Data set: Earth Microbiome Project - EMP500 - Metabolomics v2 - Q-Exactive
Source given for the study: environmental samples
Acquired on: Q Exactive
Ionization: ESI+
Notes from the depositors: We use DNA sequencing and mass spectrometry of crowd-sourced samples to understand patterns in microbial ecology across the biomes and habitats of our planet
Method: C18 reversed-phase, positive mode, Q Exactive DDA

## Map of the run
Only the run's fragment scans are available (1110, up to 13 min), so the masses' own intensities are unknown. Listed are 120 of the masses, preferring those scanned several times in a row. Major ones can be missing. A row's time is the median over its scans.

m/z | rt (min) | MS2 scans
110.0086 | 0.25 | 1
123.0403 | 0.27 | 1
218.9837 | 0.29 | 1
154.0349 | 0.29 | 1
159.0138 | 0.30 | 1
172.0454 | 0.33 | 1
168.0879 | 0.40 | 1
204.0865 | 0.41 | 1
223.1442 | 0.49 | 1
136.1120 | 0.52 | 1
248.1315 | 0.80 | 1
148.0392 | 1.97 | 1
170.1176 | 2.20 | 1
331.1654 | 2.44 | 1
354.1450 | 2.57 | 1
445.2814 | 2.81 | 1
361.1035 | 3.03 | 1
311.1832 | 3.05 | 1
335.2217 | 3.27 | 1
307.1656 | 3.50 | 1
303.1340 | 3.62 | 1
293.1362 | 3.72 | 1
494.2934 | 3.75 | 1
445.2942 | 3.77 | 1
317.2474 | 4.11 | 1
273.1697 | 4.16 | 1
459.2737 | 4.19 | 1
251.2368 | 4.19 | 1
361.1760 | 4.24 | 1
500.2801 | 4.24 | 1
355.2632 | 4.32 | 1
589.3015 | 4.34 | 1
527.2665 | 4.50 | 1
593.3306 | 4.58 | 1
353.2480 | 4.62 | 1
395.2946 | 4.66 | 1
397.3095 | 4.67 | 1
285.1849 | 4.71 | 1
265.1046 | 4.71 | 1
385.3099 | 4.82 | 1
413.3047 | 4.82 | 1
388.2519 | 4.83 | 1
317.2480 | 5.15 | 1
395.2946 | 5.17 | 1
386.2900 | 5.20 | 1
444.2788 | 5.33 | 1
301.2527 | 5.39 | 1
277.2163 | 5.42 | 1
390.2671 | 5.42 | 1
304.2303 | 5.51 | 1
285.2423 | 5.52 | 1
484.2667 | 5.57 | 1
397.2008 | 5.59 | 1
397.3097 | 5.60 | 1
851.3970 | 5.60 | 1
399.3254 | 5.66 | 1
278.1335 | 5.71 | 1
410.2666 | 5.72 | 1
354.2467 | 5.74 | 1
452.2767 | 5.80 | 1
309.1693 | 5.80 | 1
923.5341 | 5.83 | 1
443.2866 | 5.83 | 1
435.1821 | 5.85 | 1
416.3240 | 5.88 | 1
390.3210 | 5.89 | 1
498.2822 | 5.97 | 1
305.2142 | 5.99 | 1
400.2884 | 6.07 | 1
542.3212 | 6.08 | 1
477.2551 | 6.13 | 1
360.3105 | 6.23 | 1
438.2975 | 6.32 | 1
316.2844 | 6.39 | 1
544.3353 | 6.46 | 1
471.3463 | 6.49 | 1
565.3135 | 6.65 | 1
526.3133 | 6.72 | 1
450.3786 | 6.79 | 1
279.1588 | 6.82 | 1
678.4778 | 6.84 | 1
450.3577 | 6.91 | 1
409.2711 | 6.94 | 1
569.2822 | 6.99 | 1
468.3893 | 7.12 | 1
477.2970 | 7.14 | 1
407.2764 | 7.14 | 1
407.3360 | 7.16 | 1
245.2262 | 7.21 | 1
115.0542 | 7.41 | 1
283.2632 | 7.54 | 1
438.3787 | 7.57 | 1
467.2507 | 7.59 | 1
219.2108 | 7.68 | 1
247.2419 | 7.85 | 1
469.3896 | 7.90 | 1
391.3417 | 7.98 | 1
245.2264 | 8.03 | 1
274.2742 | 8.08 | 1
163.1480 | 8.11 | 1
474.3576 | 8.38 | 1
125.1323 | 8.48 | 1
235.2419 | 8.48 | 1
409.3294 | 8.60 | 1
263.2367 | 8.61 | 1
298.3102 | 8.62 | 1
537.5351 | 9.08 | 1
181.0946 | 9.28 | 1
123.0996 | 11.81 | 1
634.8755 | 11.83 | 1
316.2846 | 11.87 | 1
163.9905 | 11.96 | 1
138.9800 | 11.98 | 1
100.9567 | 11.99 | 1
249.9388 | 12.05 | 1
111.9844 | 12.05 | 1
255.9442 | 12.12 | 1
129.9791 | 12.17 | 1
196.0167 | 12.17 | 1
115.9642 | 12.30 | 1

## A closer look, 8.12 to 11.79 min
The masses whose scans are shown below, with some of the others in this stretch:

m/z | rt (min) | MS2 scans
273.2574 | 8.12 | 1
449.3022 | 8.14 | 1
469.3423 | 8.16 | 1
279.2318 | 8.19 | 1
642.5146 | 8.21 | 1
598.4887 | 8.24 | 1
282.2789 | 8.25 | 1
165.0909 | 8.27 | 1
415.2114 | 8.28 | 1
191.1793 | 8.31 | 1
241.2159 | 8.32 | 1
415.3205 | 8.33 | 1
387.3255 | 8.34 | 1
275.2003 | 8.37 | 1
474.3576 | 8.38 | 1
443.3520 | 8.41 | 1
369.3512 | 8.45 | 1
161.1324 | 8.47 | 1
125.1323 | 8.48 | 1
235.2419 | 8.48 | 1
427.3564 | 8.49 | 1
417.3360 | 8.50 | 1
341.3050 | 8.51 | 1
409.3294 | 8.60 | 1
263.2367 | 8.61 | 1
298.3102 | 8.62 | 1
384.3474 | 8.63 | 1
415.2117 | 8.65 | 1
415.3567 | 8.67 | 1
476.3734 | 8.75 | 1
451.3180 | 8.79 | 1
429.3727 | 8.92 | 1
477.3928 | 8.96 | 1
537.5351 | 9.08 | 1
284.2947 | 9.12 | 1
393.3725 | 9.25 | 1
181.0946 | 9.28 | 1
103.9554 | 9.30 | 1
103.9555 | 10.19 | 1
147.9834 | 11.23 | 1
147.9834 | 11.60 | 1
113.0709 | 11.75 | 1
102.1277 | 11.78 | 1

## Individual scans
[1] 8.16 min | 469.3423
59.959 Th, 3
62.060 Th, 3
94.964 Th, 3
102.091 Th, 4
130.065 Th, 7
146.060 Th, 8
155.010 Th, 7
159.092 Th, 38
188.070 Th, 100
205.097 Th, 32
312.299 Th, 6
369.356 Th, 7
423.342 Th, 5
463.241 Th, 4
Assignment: Likely formula C29H44N2O3 ([M+H]+, ion C29H45N2O3+). Likely class: Carboxylic acids and derivatives.
Assigned peaks: 205.097 C11H13N2O2+ | 188.070 C11H10NO2+ | 159.092 C10H11N2+ | 146.060 C9H8NO+ | 130.065 C9H8N+ | 102.091 C5H12NO+

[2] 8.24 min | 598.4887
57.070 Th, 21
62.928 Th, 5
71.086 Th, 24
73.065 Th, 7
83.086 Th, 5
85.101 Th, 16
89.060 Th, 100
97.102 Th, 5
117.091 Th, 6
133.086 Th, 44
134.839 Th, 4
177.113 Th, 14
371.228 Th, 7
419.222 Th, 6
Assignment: Likely formula C31H64O9 ([M+NH4]+, ion C31H68NO9+).
Assigned peaks: 371.228 C16H35O9+ | 117.091 C6H13O2+ | 97.102 C7H13+ | 85.101 C6H13+ | 83.086 C6H11+ | 73.065 C4H9O+ | 71.086 C5H11+ | 57.070 C4H9+

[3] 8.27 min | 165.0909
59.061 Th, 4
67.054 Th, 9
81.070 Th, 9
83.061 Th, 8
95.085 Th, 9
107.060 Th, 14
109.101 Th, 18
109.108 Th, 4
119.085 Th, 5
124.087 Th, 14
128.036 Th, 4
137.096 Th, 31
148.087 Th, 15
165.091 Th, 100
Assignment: Composition C10H13O2+; not identified further.
Assigned peaks: 165.091 C10H13O2+ precursor | 137.096 C9H13O+ (loss of CO) | 119.085 C9H11+ (loss of CH2O2) | 109.101 C8H13+ (loss of C2O2) | 95.085 C7H11+ (loss of C3H2O2) | 81.070 C6H9+ (loss of C4H4O2) | 67.054 C5H7+ (loss of C5H6O2)
Structure candidates for C10H12O2 [M+H]+, most likely first: Duroquinone, CC1=C(C)C(=O)C(C)=C(C)C1=O: 0.38 | CC1=C2CCC(C)C=C2OC1=O: 0.04 | none of these: 0.58

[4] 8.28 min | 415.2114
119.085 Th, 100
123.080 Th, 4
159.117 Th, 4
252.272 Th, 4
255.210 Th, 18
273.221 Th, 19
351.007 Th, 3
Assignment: Composition C24H31O6+; not identified further.
Assigned peaks: 255.210 C19H27+ (loss of C5H4O6) | 159.117 C12H15+ | 119.085 C9H11+

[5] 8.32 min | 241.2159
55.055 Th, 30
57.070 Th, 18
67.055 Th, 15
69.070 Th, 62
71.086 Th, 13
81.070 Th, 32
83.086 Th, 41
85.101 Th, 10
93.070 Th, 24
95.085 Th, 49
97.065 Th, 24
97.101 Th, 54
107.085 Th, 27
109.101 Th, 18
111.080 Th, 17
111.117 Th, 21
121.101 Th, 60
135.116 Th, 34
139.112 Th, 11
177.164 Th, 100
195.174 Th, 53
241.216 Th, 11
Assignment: Likely formula C15H28O2 ([M+H]+, ion C15H29O2+).
Assigned peaks: 241.216 C15H29O2+ precursor | 195.174 C13H23O+ (loss of C2H6O) | 177.164 C13H21+ | 139.112 C9H15O+ (loss of C6H14O) | 121.101 C9H13+ | 111.117 C8H15+ (loss of C7H14O2) | 111.080 C7H11O+ (loss of C8H18O) | 109.101 C8H13+ (loss of C7H16O2) | 107.085 C8H11+ | 97.101 C7H13+ (loss of C8H16O2) | 97.065 C6H9O+ (loss of C9H20O) | 95.085 C7H11+ (loss of C8H18O2) | 93.070 C7H9+ | 85.101 C6H13+ (loss of C9H16O2) | 83.086 C6H11+ (loss of C9H18O2) | 81.070 C6H9+ (loss of C9H20O2) | 71.086 C5H11+ (loss of C10H18O2) | 69.070 C5H9+ (loss of C10H20O2) | 67.055 C5H7+ (loss of C10H22O2) | 57.070 C4H9+ (loss of C11H20O2) | 55.055 C4H7+ (loss of C11H22O2)

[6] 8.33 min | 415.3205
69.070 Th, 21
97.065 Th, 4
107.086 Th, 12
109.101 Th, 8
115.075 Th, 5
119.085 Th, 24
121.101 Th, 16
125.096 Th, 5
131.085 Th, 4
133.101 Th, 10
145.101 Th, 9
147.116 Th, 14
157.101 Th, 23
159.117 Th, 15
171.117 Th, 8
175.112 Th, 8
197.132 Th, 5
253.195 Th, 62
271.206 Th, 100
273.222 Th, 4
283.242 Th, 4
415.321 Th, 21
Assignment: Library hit: diosgenin; C27H42O3; [M+H]+; CC1CCC2(OC1)OC1CC3C4CC=C5CC(O)CCC5(C)C4CCC3(C)C1C2C.
Assigned peaks: 415.321 C27H43O3+ precursor | 283.242 C21H31+ (loss of C6H12O3) | 271.206 C19H27O+ (loss of C8H16O2) | 253.195 C19H25+ (loss of C8H18O3) | 197.132 C15H17+ | 175.112 C12H15O+ | 171.117 C13H15+ | 159.117 C12H15+ | 157.101 C12H13+ | 147.116 C11H15+ | 145.101 C11H13+ | 133.101 C10H13+ | 131.085 C10H11+ | 121.101 C9H13+ | 119.085 C9H11+ | 109.101 C8H13+ | 107.086 C8H11+ | 97.065 C6H9O+ | 69.070 C5H9+

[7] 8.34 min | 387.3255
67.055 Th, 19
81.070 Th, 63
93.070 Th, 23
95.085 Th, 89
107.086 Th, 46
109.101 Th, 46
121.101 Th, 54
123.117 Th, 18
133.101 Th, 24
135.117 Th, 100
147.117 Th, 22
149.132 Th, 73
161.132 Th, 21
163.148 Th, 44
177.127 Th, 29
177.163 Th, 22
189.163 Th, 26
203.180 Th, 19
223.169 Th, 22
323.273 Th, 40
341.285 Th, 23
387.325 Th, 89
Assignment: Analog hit: Lithocholic acid | CC(CCC(=O)O)C1CCC2C3CCC4CC(O)CCC4(C)C3CCC12C | [M+H-H2O]+ | delta +28.0313 | +C2H4. Ion formula C26H43O2+. The link is tentative.
Assigned peaks: 387.325 C26H43O2+ precursor | 323.273 C24H35+ | 223.169 C14H23O2+ (loss of C12H20) | 203.180 C15H23+ (loss of C11H20O2) | 189.163 C14H21+ (loss of C12H22O2) | 177.163 C13H21+ | 177.127 C12H17O+ | 163.148 C12H19+ | 161.132 C12H17+ | 149.132 C11H17+ | 147.117 C11H15+ | 135.117 C10H15+ | 133.101 C10H13+ | 123.117 C9H15+ | 121.101 C9H13+ | 109.101 C8H13+ | 107.086 C8H11+ | 95.085 C7H11+ | 93.070 C7H9+ | 81.070 C6H9+ | 67.055 C5H7+

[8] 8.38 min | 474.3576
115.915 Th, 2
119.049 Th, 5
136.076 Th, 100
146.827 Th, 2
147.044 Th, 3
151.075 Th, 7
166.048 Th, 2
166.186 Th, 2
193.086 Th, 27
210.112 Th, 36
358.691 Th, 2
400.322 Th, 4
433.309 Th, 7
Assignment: Composition C29H48NO4+; not identified further. Likely class: Carboxylic acids and derivatives.
Assigned peaks: 400.322 C26H42NO2+ (loss of C3H6O2) | 210.112 C11H16NO3+ | 193.086 C11H13O3+ | 151.075 C9H11O2+ | 136.076 C8H10NO+ | 119.049 C8H7O+

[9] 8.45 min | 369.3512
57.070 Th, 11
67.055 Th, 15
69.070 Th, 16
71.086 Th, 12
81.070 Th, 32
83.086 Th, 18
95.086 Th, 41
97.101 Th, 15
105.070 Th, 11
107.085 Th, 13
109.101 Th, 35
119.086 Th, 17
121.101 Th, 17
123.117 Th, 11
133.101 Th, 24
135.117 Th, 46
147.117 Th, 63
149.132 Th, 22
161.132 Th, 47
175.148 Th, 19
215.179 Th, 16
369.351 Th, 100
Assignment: Composition C27H45+; not identified further. Likely class: Steroids and steroid derivatives.
Assigned peaks: 369.351 C27H45+ precursor | 215.179 C16H23+ (loss of C11H22) | 175.148 C13H19+ (loss of C14H26) | 161.132 C12H17+ | 149.132 C11H17+ | 147.117 C11H15+ | 135.117 C10H15+ | 133.101 C10H13+ | 123.117 C9H15+ | 121.101 C9H13+ | 119.086 C9H11+ | 109.101 C8H13+ | 107.085 C8H11+ | 105.070 C8H9+ | 97.101 C7H13+ | 95.086 C7H11+ | 83.086 C6H11+ | 81.070 C6H9+ | 71.086 C5H11+ | 69.070 C5H9+ | 67.055 C5H7+ | 57.070 C4H9+

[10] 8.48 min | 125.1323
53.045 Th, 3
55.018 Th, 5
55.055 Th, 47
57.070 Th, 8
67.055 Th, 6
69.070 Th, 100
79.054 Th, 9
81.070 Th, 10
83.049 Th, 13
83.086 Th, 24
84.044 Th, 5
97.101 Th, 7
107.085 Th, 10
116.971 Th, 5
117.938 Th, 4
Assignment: Composition C9H17+; not identified further.
Assigned peaks: 97.101 C7H13+ (loss of C2H4) | 83.086 C6H11+ (loss of C3H6) | 81.070 C6H9+ (loss of C3H8) | 69.070 C5H9+ (loss of C4H8) | 67.055 C5H7+ (loss of C4H10) | 57.070 C4H9+ (loss of C5H8) | 55.055 C4H7+ (loss of C5H10)

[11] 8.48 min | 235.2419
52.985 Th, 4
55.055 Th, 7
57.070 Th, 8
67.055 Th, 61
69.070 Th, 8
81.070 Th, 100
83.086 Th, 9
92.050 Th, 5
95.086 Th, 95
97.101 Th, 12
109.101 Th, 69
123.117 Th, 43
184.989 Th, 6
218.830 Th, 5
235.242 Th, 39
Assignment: Composition C17H31+; not identified further.
Assigned peaks: 235.242 C17H31+ precursor | 123.117 C9H15+ (loss of C8H16) | 109.101 C8H13+ (loss of C9H18) | 97.101 C7H13+ (loss of C10H18) | 95.086 C7H11+ (loss of C10H20) | 83.086 C6H11+ (loss of C11H20) | 81.070 C6H9+ (loss of C11H22) | 69.070 C5H9+ (loss of C12H22) | 67.055 C5H7+ (loss of C12H24) | 57.070 C4H9+ (loss of C13H22) | 55.055 C4H7+ (loss of C13H24)
Structure candidates, most likely first: heptadeca-8,10-dien-7-ol, CCCCCCC=CC=CC(O)CCCCCC as [M+H-H2O]+: 0.07 | heptadeca-9,11-dien-8-ol, CCCCCC=CC=CC(O)CCCCCCC as [M+H-H2O]+: 0.07 | heptadeca-7,9-dien-6-ol, CCCCCCCC=CC=CC(O)CCCCC as [M+H-H2O]+: 0.07 | 3Z,6Z,9Z-Heptadecatriene, CCC=CCC=CCC=CCCCCCCC as [M+H]+: 0.07 | none of these: 0.72

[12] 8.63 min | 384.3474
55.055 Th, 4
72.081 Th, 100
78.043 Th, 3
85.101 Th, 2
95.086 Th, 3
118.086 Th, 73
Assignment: Composition C23H46NO3+; not identified further.
Assigned peaks: 118.086 C5H12NO2+ | 72.081 C4H10N+ | 55.055 C4H7+
Structure candidates for C23H45NO3 [M+H]+, most likely first: 2-(octadecanoylamino)pentanoic acid, CCCCCCCCCCCCCCCCCC(=O)NC(CCC)C(=O)O: 0.07 | N-Stearoyl valine, CCCCCCCCCCCCCCCCCC(=O)NC(C(=O)O)C(C)C: 0.04 | none of these: 0.89

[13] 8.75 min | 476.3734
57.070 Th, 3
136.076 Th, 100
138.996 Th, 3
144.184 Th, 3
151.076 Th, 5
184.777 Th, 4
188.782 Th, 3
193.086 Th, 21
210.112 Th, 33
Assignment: Composition C29H50NO4+; not identified further.
Assigned peaks: 210.112 C11H16NO3+ | 193.086 C11H13O3+ | 151.076 C9H11O2+ | 136.076 C8H10NO+

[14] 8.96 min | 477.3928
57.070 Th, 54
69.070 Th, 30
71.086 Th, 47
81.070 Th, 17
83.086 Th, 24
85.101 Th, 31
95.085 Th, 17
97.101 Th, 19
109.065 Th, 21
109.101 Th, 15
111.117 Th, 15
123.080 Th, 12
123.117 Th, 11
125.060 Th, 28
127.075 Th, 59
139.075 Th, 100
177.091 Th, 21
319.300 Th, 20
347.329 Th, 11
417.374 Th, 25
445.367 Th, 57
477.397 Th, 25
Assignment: Composition C30H53O4+; not identified further.
Assigned peaks: 477.397 C30H53O4+ precursor | 445.367 C29H49O3+ (loss of CH4O) | 319.300 C22H39O+ (loss of C8H14O3) | 177.091 C11H13O2+ | 139.075 C8H11O2+ | 127.075 C7H11O2+ | 125.060 C7H9O2+ | 123.117 C9H15+ | 123.080 C8H11O+ | 111.117 C8H15+ | 109.101 C8H13+ | 109.065 C7H9O+ | 97.101 C7H13+ | 95.085 C7H11+ | 85.101 C6H13+ | 83.086 C6H11+ | 81.070 C6H9+ | 71.086 C5H11+ | 69.070 C5H9+ | 57.070 C4H9+

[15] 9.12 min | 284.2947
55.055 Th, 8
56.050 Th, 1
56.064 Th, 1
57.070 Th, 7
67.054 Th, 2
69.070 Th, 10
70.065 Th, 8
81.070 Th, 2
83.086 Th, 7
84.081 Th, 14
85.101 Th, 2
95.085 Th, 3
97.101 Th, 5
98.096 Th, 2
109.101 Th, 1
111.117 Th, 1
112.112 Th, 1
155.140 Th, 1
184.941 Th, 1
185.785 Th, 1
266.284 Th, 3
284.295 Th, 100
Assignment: Likely formula C18H37NO ([M+H]+, ion C18H38NO+).
Assigned peaks: 284.295 C18H38NO+ precursor | 266.284 C18H36N+ (loss of H2O) | 112.112 C7H14N+ (loss of C11H24O) | 111.117 C8H15+ (loss of C10H23NO) | 109.101 C8H13+ | 98.096 C6H12N+ (loss of C12H26O) | 97.101 C7H13+ (loss of C11H25NO) | 95.085 C7H11+ | 85.101 C6H13+ (loss of C12H25NO) | 84.081 C5H10N+ | 83.086 C6H11+ | 81.070 C6H9+ | 70.065 C4H8N+ | 69.070 C5H9+ | 67.054 C5H7+ | 57.070 C4H9+ | 56.050 C3H6N+ | 55.055 C4H7+
Structure candidates for C18H37NO [M+H]+, most likely first: N-octadecylidenehydroxylamine, CCCCCCCCCCCCCCCCCC=NO: 0.18 | none of these: 0.82

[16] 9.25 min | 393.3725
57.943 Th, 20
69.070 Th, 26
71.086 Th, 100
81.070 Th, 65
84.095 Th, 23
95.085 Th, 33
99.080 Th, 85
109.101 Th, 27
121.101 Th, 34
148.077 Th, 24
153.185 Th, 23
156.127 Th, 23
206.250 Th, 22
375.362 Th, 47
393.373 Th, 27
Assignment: Composition C26H49O2+; not identified further.
Assigned peaks: 393.373 C26H49O2+ precursor | 375.362 C26H47O+ (loss of H2O) | 121.101 C9H13+ | 109.101 C8H13+ | 99.080 C6H11O+ | 95.085 C7H11+ | 81.070 C6H9+ | 71.086 C5H11+ | 69.070 C5H9+

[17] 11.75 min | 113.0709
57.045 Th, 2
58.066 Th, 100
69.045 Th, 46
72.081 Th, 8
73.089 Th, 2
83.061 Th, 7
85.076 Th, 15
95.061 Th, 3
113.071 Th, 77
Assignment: Composition C5H9N2O+; not identified further.
Assigned peaks: 113.071 C5H9N2O+ precursor | 85.076 C4H9N2+ (loss of CO) | 83.061 C4H7N2+ (loss of CH2O) | 69.045 C3H5N2+ (loss of C2H4O) | 58.066 C3H8N+ (loss of C2HNO)

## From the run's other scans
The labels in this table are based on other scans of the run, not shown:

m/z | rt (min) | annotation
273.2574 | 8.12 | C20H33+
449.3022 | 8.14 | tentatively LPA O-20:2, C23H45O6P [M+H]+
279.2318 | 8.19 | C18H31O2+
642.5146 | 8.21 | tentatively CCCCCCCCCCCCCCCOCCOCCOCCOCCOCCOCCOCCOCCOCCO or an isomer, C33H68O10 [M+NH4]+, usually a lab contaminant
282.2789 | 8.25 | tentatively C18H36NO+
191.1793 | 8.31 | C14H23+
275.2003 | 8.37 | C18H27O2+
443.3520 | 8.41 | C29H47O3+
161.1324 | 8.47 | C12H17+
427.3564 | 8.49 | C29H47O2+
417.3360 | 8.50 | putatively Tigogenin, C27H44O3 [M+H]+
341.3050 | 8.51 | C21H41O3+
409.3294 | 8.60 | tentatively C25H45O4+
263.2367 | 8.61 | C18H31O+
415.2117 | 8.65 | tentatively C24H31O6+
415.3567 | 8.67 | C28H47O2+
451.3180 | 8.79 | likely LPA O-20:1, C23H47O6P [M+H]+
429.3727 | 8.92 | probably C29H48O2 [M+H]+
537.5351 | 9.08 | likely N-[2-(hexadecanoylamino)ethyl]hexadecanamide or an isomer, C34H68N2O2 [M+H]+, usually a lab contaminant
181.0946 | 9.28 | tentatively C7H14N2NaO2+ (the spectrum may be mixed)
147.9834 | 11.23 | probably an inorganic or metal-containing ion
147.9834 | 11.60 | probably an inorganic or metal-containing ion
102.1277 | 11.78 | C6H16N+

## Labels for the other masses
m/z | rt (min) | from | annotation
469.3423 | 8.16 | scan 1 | probably C29H44N2O3 [M+H]+
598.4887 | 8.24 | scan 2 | probably C31H64O9 [M+NH4]+
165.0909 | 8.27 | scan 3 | C10H13O2+
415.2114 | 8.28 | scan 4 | C24H31O6+
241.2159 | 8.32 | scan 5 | probably C15H28O2 [M+H]+
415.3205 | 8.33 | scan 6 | putatively diosgenin, C27H42O3 [M+H]+
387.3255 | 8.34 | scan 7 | C26H43O2+
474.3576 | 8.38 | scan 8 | C29H48NO4+
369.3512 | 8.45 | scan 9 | C27H45+
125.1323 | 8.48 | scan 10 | C9H17+
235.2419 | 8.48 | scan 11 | C17H31+
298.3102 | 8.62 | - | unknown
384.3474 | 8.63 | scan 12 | C23H46NO3+
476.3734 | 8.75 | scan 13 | C29H50NO4+
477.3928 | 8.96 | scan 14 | C30H53O4+
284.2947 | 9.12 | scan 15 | probably C18H37NO [M+H]+
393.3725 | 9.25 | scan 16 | C26H49O2+
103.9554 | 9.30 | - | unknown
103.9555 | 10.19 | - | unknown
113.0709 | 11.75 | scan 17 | C5H9N2O+